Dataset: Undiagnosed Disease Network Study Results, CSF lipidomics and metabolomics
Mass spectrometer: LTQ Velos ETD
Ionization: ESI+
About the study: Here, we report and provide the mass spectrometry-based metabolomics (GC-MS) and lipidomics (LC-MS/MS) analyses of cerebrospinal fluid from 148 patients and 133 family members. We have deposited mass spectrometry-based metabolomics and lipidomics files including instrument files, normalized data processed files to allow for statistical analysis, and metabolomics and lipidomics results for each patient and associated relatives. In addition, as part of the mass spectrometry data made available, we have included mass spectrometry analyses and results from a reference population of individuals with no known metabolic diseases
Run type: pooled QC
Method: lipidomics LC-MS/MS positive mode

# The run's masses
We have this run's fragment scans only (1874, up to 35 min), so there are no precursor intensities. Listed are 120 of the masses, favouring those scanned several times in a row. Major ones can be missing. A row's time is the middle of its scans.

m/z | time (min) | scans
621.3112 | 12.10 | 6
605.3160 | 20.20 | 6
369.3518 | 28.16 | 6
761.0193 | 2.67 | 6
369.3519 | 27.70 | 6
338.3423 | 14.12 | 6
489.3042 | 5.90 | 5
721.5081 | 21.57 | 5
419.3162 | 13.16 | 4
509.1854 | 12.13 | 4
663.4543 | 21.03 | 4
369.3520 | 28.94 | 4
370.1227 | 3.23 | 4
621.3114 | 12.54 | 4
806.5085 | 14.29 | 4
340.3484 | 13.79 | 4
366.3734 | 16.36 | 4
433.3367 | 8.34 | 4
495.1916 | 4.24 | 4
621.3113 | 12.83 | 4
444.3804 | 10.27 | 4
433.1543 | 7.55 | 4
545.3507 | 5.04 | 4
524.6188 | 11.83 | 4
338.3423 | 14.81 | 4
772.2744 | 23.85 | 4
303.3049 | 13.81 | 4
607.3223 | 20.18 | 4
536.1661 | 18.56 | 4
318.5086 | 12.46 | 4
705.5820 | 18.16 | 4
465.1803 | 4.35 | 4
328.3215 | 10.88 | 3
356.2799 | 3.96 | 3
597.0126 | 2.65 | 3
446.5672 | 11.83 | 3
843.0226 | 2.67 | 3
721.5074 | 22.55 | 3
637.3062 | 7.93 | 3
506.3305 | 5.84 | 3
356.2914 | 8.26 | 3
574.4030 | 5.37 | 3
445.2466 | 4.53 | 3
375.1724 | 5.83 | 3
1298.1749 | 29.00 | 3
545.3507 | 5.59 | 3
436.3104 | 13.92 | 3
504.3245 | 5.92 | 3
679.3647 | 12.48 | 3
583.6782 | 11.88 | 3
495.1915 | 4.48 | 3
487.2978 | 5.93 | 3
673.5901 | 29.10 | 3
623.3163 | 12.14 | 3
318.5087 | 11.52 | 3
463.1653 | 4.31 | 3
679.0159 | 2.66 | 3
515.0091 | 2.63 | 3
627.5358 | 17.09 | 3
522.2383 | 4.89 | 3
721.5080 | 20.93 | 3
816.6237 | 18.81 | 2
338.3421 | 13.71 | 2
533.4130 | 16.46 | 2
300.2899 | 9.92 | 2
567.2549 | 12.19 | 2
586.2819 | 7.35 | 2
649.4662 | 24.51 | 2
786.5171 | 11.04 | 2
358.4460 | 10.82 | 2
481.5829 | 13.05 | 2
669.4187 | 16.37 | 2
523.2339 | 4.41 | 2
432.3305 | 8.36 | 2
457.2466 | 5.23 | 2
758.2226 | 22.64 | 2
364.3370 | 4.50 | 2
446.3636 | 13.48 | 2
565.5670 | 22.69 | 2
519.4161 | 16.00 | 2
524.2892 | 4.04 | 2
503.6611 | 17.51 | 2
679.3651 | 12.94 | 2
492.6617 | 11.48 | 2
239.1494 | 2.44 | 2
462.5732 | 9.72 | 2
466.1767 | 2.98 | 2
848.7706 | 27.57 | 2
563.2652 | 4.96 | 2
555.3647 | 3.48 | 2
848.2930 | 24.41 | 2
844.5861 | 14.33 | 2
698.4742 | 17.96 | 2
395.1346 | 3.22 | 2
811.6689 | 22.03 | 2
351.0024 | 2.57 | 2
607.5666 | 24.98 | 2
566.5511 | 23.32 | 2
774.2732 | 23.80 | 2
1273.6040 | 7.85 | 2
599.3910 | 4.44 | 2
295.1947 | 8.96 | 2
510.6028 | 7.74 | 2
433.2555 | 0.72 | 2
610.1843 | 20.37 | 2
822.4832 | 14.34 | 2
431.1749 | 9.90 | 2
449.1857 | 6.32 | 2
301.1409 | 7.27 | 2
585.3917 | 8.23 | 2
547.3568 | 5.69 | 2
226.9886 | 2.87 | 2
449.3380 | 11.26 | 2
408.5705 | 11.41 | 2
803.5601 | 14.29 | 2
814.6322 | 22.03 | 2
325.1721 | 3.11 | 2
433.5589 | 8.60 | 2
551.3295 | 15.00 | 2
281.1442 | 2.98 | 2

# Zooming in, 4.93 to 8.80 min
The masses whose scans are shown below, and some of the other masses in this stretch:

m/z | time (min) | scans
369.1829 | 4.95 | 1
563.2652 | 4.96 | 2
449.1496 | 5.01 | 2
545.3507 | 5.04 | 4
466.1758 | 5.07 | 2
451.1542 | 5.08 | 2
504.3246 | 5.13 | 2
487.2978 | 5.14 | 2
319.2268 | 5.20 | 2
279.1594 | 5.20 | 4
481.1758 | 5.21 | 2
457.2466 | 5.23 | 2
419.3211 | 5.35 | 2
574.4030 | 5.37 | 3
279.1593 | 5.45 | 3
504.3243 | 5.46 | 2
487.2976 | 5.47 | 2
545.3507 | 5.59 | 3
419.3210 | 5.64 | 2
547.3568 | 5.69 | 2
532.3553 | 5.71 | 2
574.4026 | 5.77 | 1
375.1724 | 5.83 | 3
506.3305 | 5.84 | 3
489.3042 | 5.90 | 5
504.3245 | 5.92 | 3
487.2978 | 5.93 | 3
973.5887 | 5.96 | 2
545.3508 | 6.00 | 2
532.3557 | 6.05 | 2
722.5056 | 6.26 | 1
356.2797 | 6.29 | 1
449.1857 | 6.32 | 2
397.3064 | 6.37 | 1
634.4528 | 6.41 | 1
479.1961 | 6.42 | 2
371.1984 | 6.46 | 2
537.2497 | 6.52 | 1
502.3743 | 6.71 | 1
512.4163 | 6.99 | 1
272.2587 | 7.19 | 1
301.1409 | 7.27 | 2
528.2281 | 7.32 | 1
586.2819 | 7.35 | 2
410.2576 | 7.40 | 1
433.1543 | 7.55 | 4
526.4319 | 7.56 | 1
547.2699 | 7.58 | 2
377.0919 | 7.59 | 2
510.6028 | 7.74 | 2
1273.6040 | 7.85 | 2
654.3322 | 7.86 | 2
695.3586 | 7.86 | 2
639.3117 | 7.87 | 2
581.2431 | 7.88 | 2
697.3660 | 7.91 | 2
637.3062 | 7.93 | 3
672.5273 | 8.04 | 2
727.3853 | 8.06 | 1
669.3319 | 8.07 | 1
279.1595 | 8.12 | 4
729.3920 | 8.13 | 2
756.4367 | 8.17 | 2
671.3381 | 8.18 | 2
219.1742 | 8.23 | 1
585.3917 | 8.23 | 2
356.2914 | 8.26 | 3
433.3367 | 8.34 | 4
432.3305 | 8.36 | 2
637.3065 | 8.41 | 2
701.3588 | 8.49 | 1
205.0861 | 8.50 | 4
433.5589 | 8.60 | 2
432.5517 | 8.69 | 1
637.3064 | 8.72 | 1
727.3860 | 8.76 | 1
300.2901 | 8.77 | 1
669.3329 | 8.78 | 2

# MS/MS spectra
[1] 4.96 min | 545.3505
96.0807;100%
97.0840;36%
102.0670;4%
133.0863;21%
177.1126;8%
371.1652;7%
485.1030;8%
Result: Small ions: 133.0863 C6H13O3+, 96.0807 C6H10N+. Commonly read as 133.0863 (polyethylene glycol unit), though other structures fit. No formula scored well. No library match.

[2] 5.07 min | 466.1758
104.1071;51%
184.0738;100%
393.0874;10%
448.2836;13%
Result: Small ions: 104.1071 C5H14NO+. Commonly read as 104.1071 (choline), though other structures fit. Candidate ion formulas, none certain: C19H34NO8P2+ 0.15. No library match.

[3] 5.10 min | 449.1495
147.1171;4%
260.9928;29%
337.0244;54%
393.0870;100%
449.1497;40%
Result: Neutral losses: C4H8 to 393.0870. Candidate ion formulas, none certain: C19H31O8P2+ 0.29. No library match.

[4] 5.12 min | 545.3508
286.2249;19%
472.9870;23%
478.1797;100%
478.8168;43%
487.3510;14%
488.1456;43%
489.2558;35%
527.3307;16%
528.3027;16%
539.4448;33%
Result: Tentative composition C31H50N2O4P+. This ion alone may not settle the call. Much of the strong signal is not assigned to this ion.

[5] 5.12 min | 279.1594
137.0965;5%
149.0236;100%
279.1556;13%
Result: [M+H]+ of C16H22O4; a weak lead is Dibutyl phthalate, CCCCOC(=O)c1ccccc1C(=O)OCCCC or something close to it. Class: Benzene and substituted derivatives.
Fragment ions: 137.0965 C9H13O+ | 149.0236 C8H5O3+

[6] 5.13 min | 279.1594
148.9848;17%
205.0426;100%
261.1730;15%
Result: Ion formula C16H23O4+; adduct and structure open. A better scan would help confirm this. Much of the strong signal is not assigned to this ion.

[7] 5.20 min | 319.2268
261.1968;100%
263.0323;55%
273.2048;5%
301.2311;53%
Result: Tentative composition C20H31O3+. A better scan would help confirm this. Much of the strong signal is not assigned to this ion.

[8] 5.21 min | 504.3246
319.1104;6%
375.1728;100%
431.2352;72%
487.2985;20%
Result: Tentative composition C29H47NO4P+.
Chance of each structure for C29H43O4P [M+NH4]+: CC(C)(C)c1cc2c(c(C(C)(C)C)c1)OP(=O)(O)Oc1c(cc(C(C)(C)C)cc1C(C)(C)C)C2 (0.47) | other (0.53)
Fragment ions: 319.1104 C17H20O4P+ | 375.1728 C21H28O4P+ | 431.2352 C25H36O4P+ | 487.2985 C29H44O4P+

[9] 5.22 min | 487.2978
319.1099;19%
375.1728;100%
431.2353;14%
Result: Tentatively CC(C)(C)c1cc2c(c(C(C)(C)C)c1)OP(=O)(O)Oc1c(cc(C(C)(C)C)cc1C(C)(C)C)C2 (C29H43O4P, [M+H]+). Class: Organic phosphoric acids and derivatives.
Chance of each structure for C29H43O4P [M+H]+: CC(C)(C)c1cc2c(c(C(C)(C)C)c1)OP(=O)(O)Oc1c(cc(C(C)(C)C)cc1C(C)(C)C)C2 (0.54) | CC(C)(C)c1ccc2c(C(C)(C)C)c1Cc1c(C(C)(C)C)ccc(c1C(C)(C)C)OP(=O)(O)O2 (0.04) | COP1(=O)Oc2c(cc(C(C)(C)C)cc2C(C)(C)C)-c2cc(C(C)(C)C)cc(C(C)(C)C)c2O1 (0.04) | CC(C)(C)c1cc2c(c(C(C)(C)C)c1)Cc1c(cc(C(C)(C)C)cc1C(C)(C)C)OP(=O)(O)O2 (0.04) | other (0.34)
Fragment ions: 319.1099 C17H20O4P+ | 375.1728 C21H28O4P+ | 431.2353 C25H36O4P+

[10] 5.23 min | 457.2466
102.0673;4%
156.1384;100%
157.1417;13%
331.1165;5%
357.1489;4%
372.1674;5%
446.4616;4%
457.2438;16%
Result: Small ions: 156.1384 C9H18NO+. Candidate ion formulas, none certain: C27H34N2NaO3+ 0.08. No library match.

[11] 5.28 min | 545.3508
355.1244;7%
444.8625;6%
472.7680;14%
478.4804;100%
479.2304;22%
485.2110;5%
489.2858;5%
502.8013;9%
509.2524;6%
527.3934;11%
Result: Tentative composition C31H50N2O4P+. This ion alone may not settle the call. Much of the strong signal is not assigned to this ion.

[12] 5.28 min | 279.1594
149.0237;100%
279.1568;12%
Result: [M+H]+ of C16H22O4; a weak lead is Dibutyl phthalate, CCCCOC(=O)c1ccccc1C(=O)OCCCC or something close to it. Class: Benzene and substituted derivatives.
Fragment ions: 149.0237 C8H5O3+ | 279.1568 C16H23O4+ (precursor)

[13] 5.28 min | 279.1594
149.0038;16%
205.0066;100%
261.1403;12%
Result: Ion formula C16H23O4+; adduct and structure open. A better scan would help confirm this. Much of the strong signal is not assigned to this ion.

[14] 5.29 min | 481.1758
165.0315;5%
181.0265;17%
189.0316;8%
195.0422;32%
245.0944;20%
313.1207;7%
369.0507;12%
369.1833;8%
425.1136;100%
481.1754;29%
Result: Neutral losses: C4H8 to 425.1136. Candidate ion formulas, none certain: C20H35O9P2+ 0.31; C25H31NaO6P+ 0.11. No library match.

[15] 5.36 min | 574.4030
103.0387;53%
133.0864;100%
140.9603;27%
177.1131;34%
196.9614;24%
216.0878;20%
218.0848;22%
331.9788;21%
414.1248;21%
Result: Small ions: 133.0864 C6H13O3+, 103.0387 C4H7O3+. Commonly read as 133.0864 (polyethylene glycol unit), though other structures fit. No formula scored well. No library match.

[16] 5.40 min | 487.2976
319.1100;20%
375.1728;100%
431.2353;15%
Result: Tentatively CC(C)(C)c1cc2c(c(C(C)(C)C)c1)OP(=O)(O)Oc1c(cc(C(C)(C)C)cc1C(C)(C)C)C2 (C29H43O4P, [M+H]+). Class: Organic phosphoric acids and derivatives.
Chance of each structure for C29H43O4P [M+H]+: CC(C)(C)c1cc2c(c(C(C)(C)C)c1)OP(=O)(O)Oc1c(cc(C(C)(C)C)cc1C(C)(C)C)C2 (0.54) | CC(C)(C)c1ccc2c(C(C)(C)C)c1Cc1c(C(C)(C)C)ccc(c1C(C)(C)C)OP(=O)(O)O2 (0.04) | COP1(=O)Oc2c(cc(C(C)(C)C)cc2C(C)(C)C)-c2cc(C(C)(C)C)cc(C(C)(C)C)c2O1 (0.04) | CC(C)(C)c1cc2c(c(C(C)(C)C)c1)Cc1c(cc(C(C)(C)C)cc1C(C)(C)C)OP(=O)(O)O2 (0.04) | other (0.34)
Fragment ions: 319.1100 C17H20O4P+ | 375.1728 C21H28O4P+ | 431.2353 C25H36O4P+

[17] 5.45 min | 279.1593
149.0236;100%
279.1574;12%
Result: [M+H]+ of C16H22O4; a weak lead is Dibutyl phthalate, CCCCOC(=O)c1ccccc1C(=O)OCCCC or something close to it. Class: Benzene and substituted derivatives.
Fragment ions: 149.0236 C8H5O3+ | 279.1574 C16H23O4+ (precursor)

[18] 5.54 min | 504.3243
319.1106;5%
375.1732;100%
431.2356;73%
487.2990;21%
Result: Comes out with scan 16, and the two masses fit one molecule, C29H43O4P, as [M+H]+ there and [M+NH4]+ here. So this ion is probably C29H47NO4P+.
Chance of each structure for C29H43O4P [M+NH4]+: CC(C)(C)c1cc2c(c(C(C)(C)C)c1)OP(=O)(O)Oc1c(cc(C(C)(C)C)cc1C(C)(C)C)C2 (0.47) | other (0.53)
Fragment ions: 319.1106 C17H20O4P+ | 375.1732 C21H28O4P+ | 431.2356 C25H36O4P+ | 487.2990 C29H44O4P+

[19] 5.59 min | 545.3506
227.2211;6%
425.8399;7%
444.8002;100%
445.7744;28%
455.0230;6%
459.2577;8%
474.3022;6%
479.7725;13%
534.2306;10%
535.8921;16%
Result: Tentative composition C31H50N2O4P+. This ion alone may not settle the call. Much of the strong signal is not assigned to this ion.

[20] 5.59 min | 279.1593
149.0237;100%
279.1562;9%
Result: [M+H]+ of C16H22O4; a weak lead is Dibutyl phthalate, CCCCOC(=O)c1ccccc1C(=O)OCCCC or something close to it. Class: Benzene and substituted derivatives.
Fragment ions: 149.0237 C8H5O3+

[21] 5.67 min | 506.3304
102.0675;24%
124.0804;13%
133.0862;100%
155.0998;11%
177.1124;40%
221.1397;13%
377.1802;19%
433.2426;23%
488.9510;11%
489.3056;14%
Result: Tentative composition C29H47NO4P+. What was isolated is the M+2 isotope of that ion.

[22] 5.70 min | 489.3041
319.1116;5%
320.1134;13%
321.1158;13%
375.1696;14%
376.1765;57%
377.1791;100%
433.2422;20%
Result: Tentative composition C29H44O4P+. What was isolated is the M+2 isotope of that ion.

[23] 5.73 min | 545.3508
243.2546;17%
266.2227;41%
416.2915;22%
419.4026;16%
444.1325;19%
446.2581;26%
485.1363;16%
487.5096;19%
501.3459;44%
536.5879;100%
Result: Tentative composition C31H50N2O4P+. This ion alone may not settle the call.

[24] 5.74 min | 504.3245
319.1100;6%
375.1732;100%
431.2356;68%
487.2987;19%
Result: Tentative composition C29H47NO4P+.
Chance of each structure for C29H43O4P [M+NH4]+: CC(C)(C)c1cc2c(c(C(C)(C)C)c1)OP(=O)(O)Oc1c(cc(C(C)(C)C)cc1C(C)(C)C)C2 (0.47) | other (0.53)
Fragment ions: 319.1100 C17H20O4P+ | 375.1732 C21H28O4P+ | 431.2356 C25H36O4P+ | 487.2987 C29H44O4P+

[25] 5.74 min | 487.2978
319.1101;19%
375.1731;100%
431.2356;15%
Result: Tentatively CC(C)(C)c1cc2c(c(C(C)(C)C)c1)OP(=O)(O)Oc1c(cc(C(C)(C)C)cc1C(C)(C)C)C2 (C29H43O4P, [M+H]+). Class: Organic phosphoric acids and derivatives.
Chance of each structure for C29H43O4P [M+H]+: CC(C)(C)c1cc2c(c(C(C)(C)C)c1)OP(=O)(O)Oc1c(cc(C(C)(C)C)cc1C(C)(C)C)C2 (0.54) | CC(C)(C)c1ccc2c(C(C)(C)C)c1Cc1c(C(C)(C)C)ccc(c1C(C)(C)C)OP(=O)(O)O2 (0.04) | COP1(=O)Oc2c(cc(C(C)(C)C)cc2C(C)(C)C)-c2cc(C(C)(C)C)cc(C(C)(C)C)c2O1 (0.04) | CC(C)(C)c1cc2c(c(C(C)(C)C)c1)Cc1c(cc(C(C)(C)C)cc1C(C)(C)C)OP(=O)(O)O2 (0.04) | other (0.34)
Fragment ions: 319.1101 C17H20O4P+ | 375.1731 C21H28O4P+ | 431.2356 C25H36O4P+

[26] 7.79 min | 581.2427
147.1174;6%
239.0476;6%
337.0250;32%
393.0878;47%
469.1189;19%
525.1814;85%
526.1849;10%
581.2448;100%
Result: Neutral losses: C4H8 to 525.1814. Small ions: 147.1174 C11H15+. No formula scored well. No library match.

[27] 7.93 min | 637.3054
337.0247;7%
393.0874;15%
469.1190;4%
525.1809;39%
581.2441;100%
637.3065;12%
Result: Tentative composition C33H51O8P2+. This ion alone may not settle the call.
Fragment ions: 337.0247 C11H15O8P2+ | 393.0874 C15H23O8P2+ | 469.1190 C21H27O8P2+ | 525.1809 C25H35O8P2+ | 581.2441 C29H43O8P2+ | 637.3065 C33H51O8P2+ (precursor)

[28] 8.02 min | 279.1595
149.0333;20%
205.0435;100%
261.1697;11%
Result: Ion formula C16H23O4+; adduct and structure open. A better scan would help confirm this. Much of the strong signal is not assigned to this ion.

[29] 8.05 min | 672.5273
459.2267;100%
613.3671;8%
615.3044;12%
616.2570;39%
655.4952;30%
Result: Ion formula C34H74NO11+; adduct and structure open. A better scan would help confirm this. Much of the strong signal is not assigned to this ion.

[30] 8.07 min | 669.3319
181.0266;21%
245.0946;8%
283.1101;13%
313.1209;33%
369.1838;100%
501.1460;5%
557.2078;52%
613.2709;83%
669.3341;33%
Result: Neutral losses: C4H8 to 613.2709. Candidate ion formulas, none certain: C34H55O9P2+ 0.30. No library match.

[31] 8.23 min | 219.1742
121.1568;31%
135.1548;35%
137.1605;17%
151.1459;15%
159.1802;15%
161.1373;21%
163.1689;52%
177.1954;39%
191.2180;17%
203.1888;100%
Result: Tentative composition C15H23O+. A better scan would help confirm this. Much of the strong signal is not assigned to this ion.

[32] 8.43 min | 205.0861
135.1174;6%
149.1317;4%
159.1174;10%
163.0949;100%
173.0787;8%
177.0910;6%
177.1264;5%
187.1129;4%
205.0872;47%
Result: Tentative composition C12H13O3+. A better scan would help confirm this.

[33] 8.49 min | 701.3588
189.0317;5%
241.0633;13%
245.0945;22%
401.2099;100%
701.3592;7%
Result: Tentative composition C35H59O10P2+.
Fragment ions: 189.0317 C7H10O4P+ | 241.0633 C11H14O4P+ | 245.0945 C11H18O4P+ | 401.2099 C20H34O6P+ | 701.3592 C35H59O10P2+ (precursor)

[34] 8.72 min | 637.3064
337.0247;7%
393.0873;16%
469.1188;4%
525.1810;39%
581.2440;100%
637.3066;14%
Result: Neutral losses: C4H8 to 581.2440. Candidate ion formulas, none certain: C29H49O15+ 0.78. If right, neutral C29H48O15, [M+H]+. Assuming C29H49O15+: assigned product ions: 581.2440 C25H41O15+, 525.1810 C21H33O15+, 469.1188 C17H25O15+, 393.0873 C11H21O15+. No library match.

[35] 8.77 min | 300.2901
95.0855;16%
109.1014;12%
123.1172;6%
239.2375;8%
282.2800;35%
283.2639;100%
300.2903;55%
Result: Likely Palmitoylethanolamide, CCCCCCCCCCCCCCCC(=O)NCCO or a close isomer (C18H37NO2, [M+H]+). Class: Organonitrogen compounds.
Fragment ions: 95.0855 C7H11+ | 109.1014 C8H13+ | 123.1172 C9H15+ | 239.2375 C16H31O+ | 282.2800 C18H36NO+ | 283.2639 C18H35O2+ | 300.2903 C18H38NO2+ (precursor)

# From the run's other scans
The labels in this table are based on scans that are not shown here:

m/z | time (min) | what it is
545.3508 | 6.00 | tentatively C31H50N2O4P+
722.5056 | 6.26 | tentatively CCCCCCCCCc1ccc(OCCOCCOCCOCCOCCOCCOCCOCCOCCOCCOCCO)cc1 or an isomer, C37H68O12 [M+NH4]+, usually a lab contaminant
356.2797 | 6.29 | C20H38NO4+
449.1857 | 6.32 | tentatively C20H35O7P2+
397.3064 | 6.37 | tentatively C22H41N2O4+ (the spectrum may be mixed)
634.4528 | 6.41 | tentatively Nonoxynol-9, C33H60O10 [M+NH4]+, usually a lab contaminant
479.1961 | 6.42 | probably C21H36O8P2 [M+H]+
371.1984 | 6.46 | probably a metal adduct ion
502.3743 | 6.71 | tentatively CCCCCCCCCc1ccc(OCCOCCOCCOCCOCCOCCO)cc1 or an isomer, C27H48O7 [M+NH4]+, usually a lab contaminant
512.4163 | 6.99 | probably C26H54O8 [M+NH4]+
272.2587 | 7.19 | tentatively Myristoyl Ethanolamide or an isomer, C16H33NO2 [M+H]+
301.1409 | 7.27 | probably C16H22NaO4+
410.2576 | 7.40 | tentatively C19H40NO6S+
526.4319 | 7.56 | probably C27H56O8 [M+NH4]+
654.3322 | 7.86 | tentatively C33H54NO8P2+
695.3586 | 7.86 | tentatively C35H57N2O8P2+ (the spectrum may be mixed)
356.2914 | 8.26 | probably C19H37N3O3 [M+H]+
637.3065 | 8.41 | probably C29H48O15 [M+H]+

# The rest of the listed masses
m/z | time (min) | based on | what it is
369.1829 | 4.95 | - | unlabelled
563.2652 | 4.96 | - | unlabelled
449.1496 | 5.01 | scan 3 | unlabelled
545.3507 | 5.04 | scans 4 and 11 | tentatively C31H50N2O4P+ (the spectrum may be mixed)
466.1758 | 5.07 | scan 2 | unlabelled
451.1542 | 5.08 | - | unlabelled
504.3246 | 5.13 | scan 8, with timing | probably [M+NH4]+ of the molecule that gives 487.2978 (C29H43O4P), usually a lab contaminant
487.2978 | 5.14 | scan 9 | tentatively CC(C)(C)c1cc2c(c(C(C)(C)C)c1)OP(=O)(O)Oc1c(cc(C(C)(C)C)cc1C(C)(C)C)C2, C29H43O4P [M+H]+, usually a lab contaminant
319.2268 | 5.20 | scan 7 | tentatively C20H31O3+ (the spectrum may be mixed)
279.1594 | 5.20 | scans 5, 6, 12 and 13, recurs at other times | tentatively Dibutyl phthalate or an isomer, C16H22O4 [M+H]+, usually a lab contaminant (perhaps background, or a peak's tail)
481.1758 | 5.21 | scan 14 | unlabelled
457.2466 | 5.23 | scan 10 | unlabelled
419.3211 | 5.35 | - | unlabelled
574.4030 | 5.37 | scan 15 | unlabelled
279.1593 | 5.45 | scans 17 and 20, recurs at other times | tentatively Dibutyl phthalate or an isomer, C16H22O4 [M+H]+, usually a lab contaminant (perhaps background, or a peak's tail)
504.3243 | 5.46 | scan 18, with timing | probably [M+NH4]+ of the molecule that gives 487.2976 (C29H43O4P), usually a lab contaminant
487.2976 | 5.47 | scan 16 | tentatively CC(C)(C)c1cc2c(c(C(C)(C)C)c1)OP(=O)(O)Oc1c(cc(C(C)(C)C)cc1C(C)(C)C)C2, C29H43O4P [M+H]+, usually a lab contaminant
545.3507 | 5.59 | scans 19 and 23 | tentatively C31H50N2O4P+ (the spectrum may be mixed)
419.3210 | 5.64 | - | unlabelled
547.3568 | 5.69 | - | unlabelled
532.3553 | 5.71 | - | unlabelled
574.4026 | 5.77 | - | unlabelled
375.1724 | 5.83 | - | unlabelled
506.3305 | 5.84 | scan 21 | perhaps an isotope peak of C29H47NO4P+
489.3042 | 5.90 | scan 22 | perhaps an isotope peak of C29H44O4P+
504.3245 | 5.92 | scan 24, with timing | probably [M+NH4]+ of the molecule that gives 487.2978 (C29H43O4P), usually a lab contaminant
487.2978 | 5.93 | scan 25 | tentatively CC(C)(C)c1cc2c(c(C(C)(C)C)c1)OP(=O)(O)Oc1c(cc(C(C)(C)C)cc1C(C)(C)C)C2, C29H43O4P [M+H]+, usually a lab contaminant
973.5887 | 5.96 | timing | probably [2M+H]+ of the molecule that gives 487.2978 (C29H43O4P), usually a lab contaminant
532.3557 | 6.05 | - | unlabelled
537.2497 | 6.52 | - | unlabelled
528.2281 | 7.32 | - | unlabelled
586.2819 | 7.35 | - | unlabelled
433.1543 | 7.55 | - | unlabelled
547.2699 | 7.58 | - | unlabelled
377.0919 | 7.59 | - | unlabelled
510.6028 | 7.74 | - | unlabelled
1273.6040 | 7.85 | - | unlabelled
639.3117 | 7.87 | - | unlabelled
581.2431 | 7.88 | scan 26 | unlabelled
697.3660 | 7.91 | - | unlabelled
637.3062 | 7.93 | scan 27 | tentatively C33H51O8P2+
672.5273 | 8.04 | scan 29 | probably C34H74NO11+ (the spectrum may be mixed)
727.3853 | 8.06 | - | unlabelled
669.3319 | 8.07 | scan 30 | unlabelled
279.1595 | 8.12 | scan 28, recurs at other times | probably C16H23O4+ (the spectrum may be mixed) (perhaps background, or a peak's tail)
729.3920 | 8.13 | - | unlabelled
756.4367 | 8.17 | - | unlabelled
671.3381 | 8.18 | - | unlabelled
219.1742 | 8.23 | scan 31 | tentatively C15H23O+ (the spectrum may be mixed)
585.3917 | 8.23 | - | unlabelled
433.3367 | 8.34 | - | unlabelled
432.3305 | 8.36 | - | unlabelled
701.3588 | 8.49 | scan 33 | tentatively C35H59O10P2+
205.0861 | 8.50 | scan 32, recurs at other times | tentatively C12H13O3+ (perhaps background, or a peak's tail)
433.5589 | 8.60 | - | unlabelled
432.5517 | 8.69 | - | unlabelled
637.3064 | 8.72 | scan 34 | unlabelled
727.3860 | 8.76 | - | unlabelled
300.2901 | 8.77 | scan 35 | likely Palmitoylethanolamide or an isomer, C18H37NO2 [M+H]+
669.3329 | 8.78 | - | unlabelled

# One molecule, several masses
- At 5.14 min, 2 masses probably come from one molecule, tentatively CC(C)(C)c1cc2c(c(C(C)(C)C)c1)OP(=O)(O)Oc1c(cc(C(C)(C)C)cc1C(C)(C)C)C2 (C29H43O4P), usually a lab contaminant: 487.2978 [M+H]+ and 504.3246 [M+NH4]+.
- At 5.47 min, 2 masses probably come from one molecule, tentatively CC(C)(C)c1cc2c(c(C(C)(C)C)c1)OP(=O)(O)Oc1c(cc(C(C)(C)C)cc1C(C)(C)C)C2 (C29H43O4P), usually a lab contaminant: 487.2976 [M+H]+ and 504.3243 [M+NH4]+.
- At 5.93 min, 3 masses probably come from one molecule, tentatively CC(C)(C)c1cc2c(c(C(C)(C)C)c1)OP(=O)(O)Oc1c(cc(C(C)(C)C)cc1C(C)(C)C)C2 (C29H43O4P), usually a lab contaminant: 487.2978 [M+H]+, 504.3245 [M+NH4]+ and 973.5887 [2M+H]+.